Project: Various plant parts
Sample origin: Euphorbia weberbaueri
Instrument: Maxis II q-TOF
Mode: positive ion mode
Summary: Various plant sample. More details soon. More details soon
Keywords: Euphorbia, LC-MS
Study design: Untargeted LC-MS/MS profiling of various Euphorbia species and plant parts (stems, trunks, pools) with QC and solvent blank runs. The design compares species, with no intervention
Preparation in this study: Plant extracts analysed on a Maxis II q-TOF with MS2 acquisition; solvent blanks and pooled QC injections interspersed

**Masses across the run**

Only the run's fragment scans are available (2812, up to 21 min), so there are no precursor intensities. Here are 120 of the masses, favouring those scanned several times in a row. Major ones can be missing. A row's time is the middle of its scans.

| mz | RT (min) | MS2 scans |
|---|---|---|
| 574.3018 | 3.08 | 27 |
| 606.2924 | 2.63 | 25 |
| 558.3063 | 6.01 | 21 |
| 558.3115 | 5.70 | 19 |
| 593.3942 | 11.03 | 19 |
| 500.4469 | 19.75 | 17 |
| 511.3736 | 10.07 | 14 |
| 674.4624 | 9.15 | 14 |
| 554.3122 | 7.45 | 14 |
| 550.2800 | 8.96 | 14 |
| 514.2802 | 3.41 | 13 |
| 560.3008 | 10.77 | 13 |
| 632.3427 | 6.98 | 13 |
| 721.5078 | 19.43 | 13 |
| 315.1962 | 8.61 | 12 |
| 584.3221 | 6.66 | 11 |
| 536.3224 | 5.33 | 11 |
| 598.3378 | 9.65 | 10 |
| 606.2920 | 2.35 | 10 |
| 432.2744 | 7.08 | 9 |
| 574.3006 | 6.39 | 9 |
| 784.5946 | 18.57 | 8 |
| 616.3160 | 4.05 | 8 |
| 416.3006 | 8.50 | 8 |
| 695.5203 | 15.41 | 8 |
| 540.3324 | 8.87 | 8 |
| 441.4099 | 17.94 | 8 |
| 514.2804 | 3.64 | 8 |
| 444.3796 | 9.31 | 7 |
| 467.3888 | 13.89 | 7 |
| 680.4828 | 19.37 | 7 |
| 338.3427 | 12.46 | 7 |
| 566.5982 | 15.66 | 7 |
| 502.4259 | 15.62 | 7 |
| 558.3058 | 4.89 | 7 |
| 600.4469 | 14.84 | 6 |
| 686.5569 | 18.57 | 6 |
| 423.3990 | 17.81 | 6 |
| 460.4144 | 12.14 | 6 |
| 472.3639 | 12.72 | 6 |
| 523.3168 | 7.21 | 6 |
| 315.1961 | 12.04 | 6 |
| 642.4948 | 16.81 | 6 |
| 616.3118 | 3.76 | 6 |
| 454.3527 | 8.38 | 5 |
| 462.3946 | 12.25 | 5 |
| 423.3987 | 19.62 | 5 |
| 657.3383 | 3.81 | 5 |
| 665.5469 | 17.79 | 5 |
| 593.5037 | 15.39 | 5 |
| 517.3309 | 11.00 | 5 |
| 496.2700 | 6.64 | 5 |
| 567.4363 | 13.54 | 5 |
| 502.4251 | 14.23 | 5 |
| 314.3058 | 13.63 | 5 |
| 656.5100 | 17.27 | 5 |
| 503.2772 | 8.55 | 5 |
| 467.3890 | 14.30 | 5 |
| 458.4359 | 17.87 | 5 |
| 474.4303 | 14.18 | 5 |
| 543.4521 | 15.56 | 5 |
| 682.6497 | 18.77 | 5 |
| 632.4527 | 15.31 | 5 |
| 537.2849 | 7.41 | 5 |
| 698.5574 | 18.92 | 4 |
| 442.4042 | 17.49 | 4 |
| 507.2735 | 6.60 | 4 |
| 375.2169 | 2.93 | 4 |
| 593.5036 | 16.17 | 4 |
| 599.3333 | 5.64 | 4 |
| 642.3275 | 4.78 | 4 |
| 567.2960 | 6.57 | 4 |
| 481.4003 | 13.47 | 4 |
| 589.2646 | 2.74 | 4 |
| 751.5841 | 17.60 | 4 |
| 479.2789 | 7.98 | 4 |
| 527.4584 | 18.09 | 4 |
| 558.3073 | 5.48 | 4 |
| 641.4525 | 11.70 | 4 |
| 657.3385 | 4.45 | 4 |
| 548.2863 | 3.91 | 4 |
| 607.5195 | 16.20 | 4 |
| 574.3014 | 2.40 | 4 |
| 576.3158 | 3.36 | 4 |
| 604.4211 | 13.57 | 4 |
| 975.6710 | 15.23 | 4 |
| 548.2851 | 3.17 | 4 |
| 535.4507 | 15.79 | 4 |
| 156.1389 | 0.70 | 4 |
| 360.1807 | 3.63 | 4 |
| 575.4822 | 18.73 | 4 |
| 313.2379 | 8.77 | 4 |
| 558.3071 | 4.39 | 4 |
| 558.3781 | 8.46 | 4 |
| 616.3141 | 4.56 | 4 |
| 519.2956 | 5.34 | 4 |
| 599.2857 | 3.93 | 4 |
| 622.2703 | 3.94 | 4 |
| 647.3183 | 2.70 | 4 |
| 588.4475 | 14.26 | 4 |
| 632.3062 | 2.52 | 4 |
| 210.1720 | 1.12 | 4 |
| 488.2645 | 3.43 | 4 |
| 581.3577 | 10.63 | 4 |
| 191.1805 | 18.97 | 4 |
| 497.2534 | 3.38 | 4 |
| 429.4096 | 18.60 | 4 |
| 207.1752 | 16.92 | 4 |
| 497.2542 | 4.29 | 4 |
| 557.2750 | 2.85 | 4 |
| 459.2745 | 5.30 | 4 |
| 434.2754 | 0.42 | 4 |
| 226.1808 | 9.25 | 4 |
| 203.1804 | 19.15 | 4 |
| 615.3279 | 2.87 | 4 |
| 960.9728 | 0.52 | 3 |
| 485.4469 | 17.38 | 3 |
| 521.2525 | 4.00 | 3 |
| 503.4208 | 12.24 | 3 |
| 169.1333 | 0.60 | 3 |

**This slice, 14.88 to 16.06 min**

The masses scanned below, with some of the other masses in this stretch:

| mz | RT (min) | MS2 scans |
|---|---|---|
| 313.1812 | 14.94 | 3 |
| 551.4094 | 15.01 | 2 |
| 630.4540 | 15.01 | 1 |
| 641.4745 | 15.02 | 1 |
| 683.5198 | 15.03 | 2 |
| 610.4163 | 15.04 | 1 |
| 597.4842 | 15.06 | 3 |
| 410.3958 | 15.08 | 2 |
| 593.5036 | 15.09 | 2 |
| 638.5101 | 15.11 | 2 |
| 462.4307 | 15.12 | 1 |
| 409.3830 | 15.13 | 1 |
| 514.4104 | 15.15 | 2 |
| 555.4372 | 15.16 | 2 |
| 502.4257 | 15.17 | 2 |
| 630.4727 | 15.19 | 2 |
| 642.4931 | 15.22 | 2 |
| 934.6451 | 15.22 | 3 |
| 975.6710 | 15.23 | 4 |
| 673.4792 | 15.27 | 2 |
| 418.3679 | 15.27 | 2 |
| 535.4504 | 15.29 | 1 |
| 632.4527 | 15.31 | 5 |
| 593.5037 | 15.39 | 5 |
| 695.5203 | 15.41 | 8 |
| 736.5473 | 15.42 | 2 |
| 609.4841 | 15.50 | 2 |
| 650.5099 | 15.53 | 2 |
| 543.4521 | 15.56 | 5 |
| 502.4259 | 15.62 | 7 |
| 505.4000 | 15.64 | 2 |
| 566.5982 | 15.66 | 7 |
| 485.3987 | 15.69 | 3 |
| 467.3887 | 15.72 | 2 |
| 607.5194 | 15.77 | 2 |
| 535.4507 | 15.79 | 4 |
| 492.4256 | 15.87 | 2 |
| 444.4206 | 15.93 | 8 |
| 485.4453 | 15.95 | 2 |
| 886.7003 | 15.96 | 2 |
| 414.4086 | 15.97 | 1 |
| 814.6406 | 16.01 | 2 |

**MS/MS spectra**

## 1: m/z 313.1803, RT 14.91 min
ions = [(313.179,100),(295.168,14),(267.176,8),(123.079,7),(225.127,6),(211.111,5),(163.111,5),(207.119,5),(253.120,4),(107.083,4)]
Best ion formula, uncertain: C20H25O3+. This scan alone may not settle the call.
Peaks:
107.083 C8H11+
123.079 C8H11O+
163.111 C11H15O+
207.119 C16H15+
211.111 C15H15O+
225.127 C16H17O+ (loss of C4H8O2)
253.120 C17H17O2+ (loss of C3H8O)
267.176 C19H23O+ (loss of CH2O2)
295.168 C20H23O2+ (loss of H2O)
313.179 C20H25O3+ precursor

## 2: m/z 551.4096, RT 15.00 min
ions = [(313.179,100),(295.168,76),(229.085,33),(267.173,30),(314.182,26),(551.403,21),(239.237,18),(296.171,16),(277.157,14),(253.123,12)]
Best ion formula, uncertain: C36H55O4+.
Peaks:
229.085 C14H13O3+
239.237 C16H31O+
253.123 C17H17O2+
267.173 C19H23O+
277.157 C20H21O+
295.168 C20H23O2+
313.179 C20H25O3+
551.403 C36H55O4+ precursor

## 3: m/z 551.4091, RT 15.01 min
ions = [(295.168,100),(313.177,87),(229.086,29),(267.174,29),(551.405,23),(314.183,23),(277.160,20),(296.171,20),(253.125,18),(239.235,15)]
Best ion formula, uncertain: C36H55O4+.
Peaks:
229.086 C14H13O3+
239.235 C16H31O+
267.174 C19H23O+
277.160 C20H21O+
295.168 C20H23O2+
313.177 C20H25O3+
551.405 C36H55O4+ precursor

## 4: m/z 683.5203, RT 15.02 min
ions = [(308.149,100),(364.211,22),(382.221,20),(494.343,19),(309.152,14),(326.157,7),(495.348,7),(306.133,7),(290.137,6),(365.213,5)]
Unknown.

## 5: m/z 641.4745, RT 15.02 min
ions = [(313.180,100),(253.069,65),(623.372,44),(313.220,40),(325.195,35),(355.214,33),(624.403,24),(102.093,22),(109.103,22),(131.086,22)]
Best ion formula, uncertain: C40H65O6+. This scan alone may not settle the call. Much of the strong signal is not assigned to this ion.

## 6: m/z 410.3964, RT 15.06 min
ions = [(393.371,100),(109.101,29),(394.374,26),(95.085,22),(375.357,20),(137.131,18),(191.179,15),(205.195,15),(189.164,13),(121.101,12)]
Candidate ion formulas, none certain: C26H52NO2+ 0.83. If right, neutral C26H51NO2, [M+H]+. Under C26H52NO2+: peaks explained: 393.371 C26H49O2+, 205.195 C15H25+, 191.179 C14H23+, 189.164 C14H21+, 137.131 C10H17+, 121.101 C9H13+, 109.101 C8H13+, 95.085 C7H11+. Neutral losses: NH3 to 393.371, H2O + NH3 to 375.357.

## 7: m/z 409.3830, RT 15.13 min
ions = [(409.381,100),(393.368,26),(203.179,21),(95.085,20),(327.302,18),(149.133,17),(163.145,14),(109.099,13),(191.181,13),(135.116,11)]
Ion formula C30H49+; adduct and structure open. This scan alone may not settle the call.
Peaks:
95.085 C7H11+
109.099 C8H13+
135.116 C10H15+
149.133 C11H17+
191.181 C14H23+
203.179 C15H23+
327.302 C24H39+ (loss of C6H10)
409.381 C30H49+ precursor

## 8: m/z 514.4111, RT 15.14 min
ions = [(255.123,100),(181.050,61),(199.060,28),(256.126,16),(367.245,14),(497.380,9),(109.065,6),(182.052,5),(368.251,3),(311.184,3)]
Ion C29H56NO6+, likely [M+NH4]+ of C29H52O6; structure open.
Peaks:
109.065 C7H9O+
181.050 C9H9O4+
199.060 C9H11O5+
255.123 C13H19O5+
497.380 C29H53O6+ (loss of NH3)

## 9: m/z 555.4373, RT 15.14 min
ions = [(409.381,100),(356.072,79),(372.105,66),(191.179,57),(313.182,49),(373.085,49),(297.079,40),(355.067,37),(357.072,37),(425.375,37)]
Neutral losses: C6H10O4 to 409.381.

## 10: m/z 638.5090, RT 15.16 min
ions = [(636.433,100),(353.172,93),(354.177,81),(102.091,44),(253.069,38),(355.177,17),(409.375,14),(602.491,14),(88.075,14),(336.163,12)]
Neutral losses: 2 H2O to 602.491. By mass alone: 88.075 C4H10NO+.

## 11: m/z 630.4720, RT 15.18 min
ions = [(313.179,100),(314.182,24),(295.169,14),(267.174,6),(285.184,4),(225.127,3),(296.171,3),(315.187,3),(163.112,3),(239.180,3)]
Ion C38H64NO6+, likely [M+NH4]+ of C38H60O6; structure open.
Peaks:
267.174 C19H23O+
295.169 C20H23O2+
313.179 C20H25O3+

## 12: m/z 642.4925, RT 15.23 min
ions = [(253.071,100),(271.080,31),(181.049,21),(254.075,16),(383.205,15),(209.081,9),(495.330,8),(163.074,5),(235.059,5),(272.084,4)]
Ion C36H68NO8+, likely [M+NH4]+ of C36H64O8; structure open.
Peaks:
163.074 C10H11O2+
181.049 C9H9O4+
209.081 C11H13O4+
235.059 C12H11O5+
253.071 C12H13O6+
271.080 C12H15O7+

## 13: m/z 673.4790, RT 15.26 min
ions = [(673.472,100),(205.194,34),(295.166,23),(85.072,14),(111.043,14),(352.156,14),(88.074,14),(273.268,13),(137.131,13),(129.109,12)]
By mass alone: 88.074 C4H10NO+.

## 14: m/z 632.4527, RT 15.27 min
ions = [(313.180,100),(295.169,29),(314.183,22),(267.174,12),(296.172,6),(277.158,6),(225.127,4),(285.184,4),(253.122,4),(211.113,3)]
Best ion formula, uncertain: C37H62NO7+.
Peaks:
225.127 C16H17O+
267.174 C19H23O+
277.158 C20H21O+
285.184 C19H25O2+
295.169 C20H23O2+
313.180 C20H25O3+

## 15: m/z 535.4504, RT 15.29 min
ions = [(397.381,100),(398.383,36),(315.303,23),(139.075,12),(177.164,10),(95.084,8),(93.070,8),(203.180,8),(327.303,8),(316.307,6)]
Candidate ion formulas, none certain: C32H59N2O4+ 0.18.

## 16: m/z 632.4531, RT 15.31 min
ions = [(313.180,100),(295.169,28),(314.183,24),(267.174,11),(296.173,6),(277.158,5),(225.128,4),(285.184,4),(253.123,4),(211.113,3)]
Best ion formula, uncertain: C37H62NO7+.
Peaks:
225.128 C16H17O+
253.123 C17H17O2+
267.174 C19H23O+
277.158 C20H21O+
285.184 C19H25O2+
295.169 C20H23O2+
313.180 C20H25O3+

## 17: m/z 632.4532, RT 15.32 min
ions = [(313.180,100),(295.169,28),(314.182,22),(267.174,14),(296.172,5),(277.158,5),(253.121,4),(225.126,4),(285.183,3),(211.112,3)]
Best ion formula, uncertain: C37H62NO7+.
Peaks:
225.126 C16H17O+
253.121 C17H17O2+
267.174 C19H23O+
277.158 C20H21O+
295.169 C20H23O2+
313.180 C20H25O3+

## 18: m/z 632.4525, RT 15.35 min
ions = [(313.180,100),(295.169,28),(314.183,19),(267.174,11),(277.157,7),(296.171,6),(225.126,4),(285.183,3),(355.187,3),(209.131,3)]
Best ion formula, uncertain: C37H62NO7+.
Peaks:
267.174 C19H23O+
277.157 C20H21O+
295.169 C20H23O2+
313.180 C20H25O3+

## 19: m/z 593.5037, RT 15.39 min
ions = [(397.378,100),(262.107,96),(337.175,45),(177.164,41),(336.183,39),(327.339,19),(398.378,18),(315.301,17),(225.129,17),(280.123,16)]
Unknown.

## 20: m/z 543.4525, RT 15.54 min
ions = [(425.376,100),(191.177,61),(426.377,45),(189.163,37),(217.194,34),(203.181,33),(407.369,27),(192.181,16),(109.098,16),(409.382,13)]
Best ion formula, uncertain: C34H59N2O3+. Another ion of the same compound would help confirm this.
Peaks:
189.163 C14H21+
203.181 C15H23+
217.194 C16H25+
407.369 C30H47+

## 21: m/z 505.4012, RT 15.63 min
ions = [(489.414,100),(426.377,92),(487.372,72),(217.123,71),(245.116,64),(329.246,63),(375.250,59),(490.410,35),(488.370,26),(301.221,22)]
Best ion formula, uncertain: C30H53N2O4+. Another ion of the same compound would help confirm this.
Peaks:
217.123 C14H17O2+
245.116 C15H17O3+
375.250 C23H35O4+
426.377 C29H48NO+ (loss of CH5NO3)
488.370 C30H50NO4+ (loss of NH3)

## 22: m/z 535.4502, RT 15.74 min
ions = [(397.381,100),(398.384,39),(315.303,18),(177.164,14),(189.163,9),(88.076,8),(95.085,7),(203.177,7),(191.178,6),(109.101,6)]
Candidate ion formulas, none certain: C32H59N2O4+ 0.14. By mass alone: 88.076 C4H10NO+.

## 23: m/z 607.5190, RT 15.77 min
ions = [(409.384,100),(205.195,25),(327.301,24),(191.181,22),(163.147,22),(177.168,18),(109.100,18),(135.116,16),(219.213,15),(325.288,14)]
Candidate ion formulas, none certain: C40H67N2O2+ 0.24.

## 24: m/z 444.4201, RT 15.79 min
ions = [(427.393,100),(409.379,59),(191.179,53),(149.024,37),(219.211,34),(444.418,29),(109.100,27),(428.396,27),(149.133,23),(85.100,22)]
Ion C30H54NO+, likely [M+NH4]+ of C30H50O; structure open. Class: Prenol lipids. This scan alone may not settle the call.
Peaks:
85.100 C6H13+
109.100 C8H13+
149.133 C11H17+
191.179 C14H23+
219.211 C16H27+
409.379 C30H49+ (loss of H2O + NH3)
427.393 C30H51O+ (loss of NH3)
444.418 C30H54NO+ precursor

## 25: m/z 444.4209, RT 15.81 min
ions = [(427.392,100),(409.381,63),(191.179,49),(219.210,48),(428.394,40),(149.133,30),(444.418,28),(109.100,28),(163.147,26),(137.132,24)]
Best ion formula, uncertain: C30H54NO+. This scan alone may not settle the call.
Peaks:
109.100 C8H13+
137.132 C10H17+
149.133 C11H17+
163.147 C12H19+
191.179 C14H23+
219.210 C16H27+
409.381 C30H49+ (loss of H2O + NH3)
427.392 C30H51O+ (loss of NH3)
444.418 C30H54NO+ precursor

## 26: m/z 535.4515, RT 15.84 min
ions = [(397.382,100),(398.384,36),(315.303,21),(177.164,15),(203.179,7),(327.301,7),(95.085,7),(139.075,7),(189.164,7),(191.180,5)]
Candidate ion formulas, none certain: C32H59N2O4+ 0.10.

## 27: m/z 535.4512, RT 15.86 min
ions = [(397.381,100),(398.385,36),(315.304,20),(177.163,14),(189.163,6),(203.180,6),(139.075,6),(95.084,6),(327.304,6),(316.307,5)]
Candidate ion formulas, none certain: C32H59N2O4+ 0.08.

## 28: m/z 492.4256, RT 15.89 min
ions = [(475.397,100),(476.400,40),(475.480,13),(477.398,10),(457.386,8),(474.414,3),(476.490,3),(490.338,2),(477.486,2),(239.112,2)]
Neutral losses: NH3 to 475.397.

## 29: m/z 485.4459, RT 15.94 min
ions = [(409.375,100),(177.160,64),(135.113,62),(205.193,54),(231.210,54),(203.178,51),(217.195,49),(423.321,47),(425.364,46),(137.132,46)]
Best ion formula, uncertain: C32H57N2O+. Another ion of the same compound would help confirm this.
Peaks:
137.132 C10H17+
203.178 C15H23+
205.193 C15H25+
217.195 C16H25+
231.210 C17H27+

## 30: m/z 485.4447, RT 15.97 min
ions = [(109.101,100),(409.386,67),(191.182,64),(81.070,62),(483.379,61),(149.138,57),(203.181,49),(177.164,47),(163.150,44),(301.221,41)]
Ion formula C32H57N2O+; adduct and structure open. Another ion of the same compound would help confirm this.
Peaks:
81.070 C6H9+
109.101 C8H13+
163.150 C12H19+
177.164 C13H21+
203.181 C15H23+
409.386 C30H49+ (loss of C2H8N2O)

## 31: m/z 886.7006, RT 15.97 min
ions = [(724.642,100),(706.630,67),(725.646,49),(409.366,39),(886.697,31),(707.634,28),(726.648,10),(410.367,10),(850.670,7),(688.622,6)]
A weak lead: HexCer 44:2;O5, C50H95NO11, [M+H]+. This scan alone may not settle the call.
Peaks:
409.366 C26H49O3+
688.622 C44H82NO4+
706.630 C44H84NO5+
724.642 C44H86NO6+
850.670 C50H92NO9+ (loss of 2 H2O)
886.697 C50H96NO11+ precursor

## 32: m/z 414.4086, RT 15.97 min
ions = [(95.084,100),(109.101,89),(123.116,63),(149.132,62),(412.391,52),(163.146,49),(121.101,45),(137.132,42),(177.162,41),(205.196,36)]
Ion formula C29H52N+; adduct and structure open.
Peaks:
95.084 C7H11+
109.101 C8H13+
121.101 C9H13+
123.116 C9H15+
137.132 C10H17+
149.132 C11H17+
163.146 C12H19+
177.162 C13H21+
205.196 C15H25+

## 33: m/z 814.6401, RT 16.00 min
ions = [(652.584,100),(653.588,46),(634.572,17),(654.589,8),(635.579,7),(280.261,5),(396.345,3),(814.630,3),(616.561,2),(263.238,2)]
A weak lead: HexCer 40:2;O4, C46H87NO10, [M+H]+.
Peaks:
280.261 C18H34NO+
634.572 C40H76NO4+
635.579 C44H75O2+
652.584 C40H78NO5+
814.630 C46H88NO10+ precursor

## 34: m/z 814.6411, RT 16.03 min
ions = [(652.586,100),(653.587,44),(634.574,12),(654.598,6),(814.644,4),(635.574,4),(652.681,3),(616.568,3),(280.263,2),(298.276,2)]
A weak lead: HexCer 40:2;O4, C46H87NO10, [M+H]+.
Peaks:
634.574 C40H76NO4+
635.574 C44H75O2+
652.586 C40H78NO5+
654.598 C40H80NO5+
814.644 C46H88NO10+ precursor

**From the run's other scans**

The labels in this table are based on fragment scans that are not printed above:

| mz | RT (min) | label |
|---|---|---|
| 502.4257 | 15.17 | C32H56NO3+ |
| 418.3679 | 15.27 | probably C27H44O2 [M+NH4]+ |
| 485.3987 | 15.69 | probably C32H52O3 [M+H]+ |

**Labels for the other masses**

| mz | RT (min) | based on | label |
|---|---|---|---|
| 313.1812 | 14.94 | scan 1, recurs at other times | tentatively C20H25O3+ (perhaps background, or a peak's tail) |
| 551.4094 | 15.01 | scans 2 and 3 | tentatively C36H55O4+ |
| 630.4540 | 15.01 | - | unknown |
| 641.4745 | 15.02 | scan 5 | tentatively C40H65O6+ (the spectrum may be mixed) |
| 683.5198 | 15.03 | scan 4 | unknown |
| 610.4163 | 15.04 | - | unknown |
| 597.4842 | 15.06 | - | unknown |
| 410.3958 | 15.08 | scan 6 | unknown |
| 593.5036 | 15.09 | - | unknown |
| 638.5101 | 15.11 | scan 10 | unknown |
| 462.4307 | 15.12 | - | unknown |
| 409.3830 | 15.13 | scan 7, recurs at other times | probably C30H49+ (perhaps background, or a peak's tail) |
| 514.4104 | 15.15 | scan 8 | probably C29H52O6 [M+NH4]+ |
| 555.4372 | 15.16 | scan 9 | unknown |
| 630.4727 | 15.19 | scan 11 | probably C38H60O6 [M+NH4]+ |
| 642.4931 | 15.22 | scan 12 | probably C36H64O8 [M+NH4]+ |
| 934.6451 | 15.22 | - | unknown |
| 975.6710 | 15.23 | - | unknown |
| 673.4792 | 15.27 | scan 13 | unknown |
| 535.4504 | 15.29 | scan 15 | unknown |
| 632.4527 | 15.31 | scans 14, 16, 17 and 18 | tentatively C37H62NO7+ |
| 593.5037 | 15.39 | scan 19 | unknown |
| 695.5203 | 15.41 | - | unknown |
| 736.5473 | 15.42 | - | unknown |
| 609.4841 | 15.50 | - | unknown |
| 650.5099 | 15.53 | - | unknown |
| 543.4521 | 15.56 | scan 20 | tentatively C34H59N2O3+ |
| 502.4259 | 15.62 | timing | probably [M+NH4]+ of the molecule that gives 485.3987 (C32H52O3) |
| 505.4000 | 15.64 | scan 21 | tentatively C30H53N2O4+ |
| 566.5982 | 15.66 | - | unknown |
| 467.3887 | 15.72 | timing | probably [M+H-H2O]+ of the molecule that gives 485.3987 (C32H52O3) |
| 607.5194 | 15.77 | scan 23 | unknown |
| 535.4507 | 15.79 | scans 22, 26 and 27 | unknown |
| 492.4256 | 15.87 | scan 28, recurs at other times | unknown (perhaps background, or a peak's tail) |
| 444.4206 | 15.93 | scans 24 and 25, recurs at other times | probably C30H50O [M+NH4]+ (perhaps background, or a peak's tail) |
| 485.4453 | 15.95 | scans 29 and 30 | tentatively C32H57N2O+ |
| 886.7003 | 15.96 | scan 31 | tentatively HexCer 44:2;O5, C50H95NO11 [M+H]+ |
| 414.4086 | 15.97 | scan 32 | C29H52N+ |
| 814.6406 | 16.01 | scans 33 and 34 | tentatively HexCer 40:2;O4, C46H87NO10 [M+H]+ |

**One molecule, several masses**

- At 15.69 min, 3 masses probably come from one molecule, C32H52O3: 485.3987 [M+H]+, 502.4259 [M+NH4]+ and 467.3887 [M+H-H2O]+.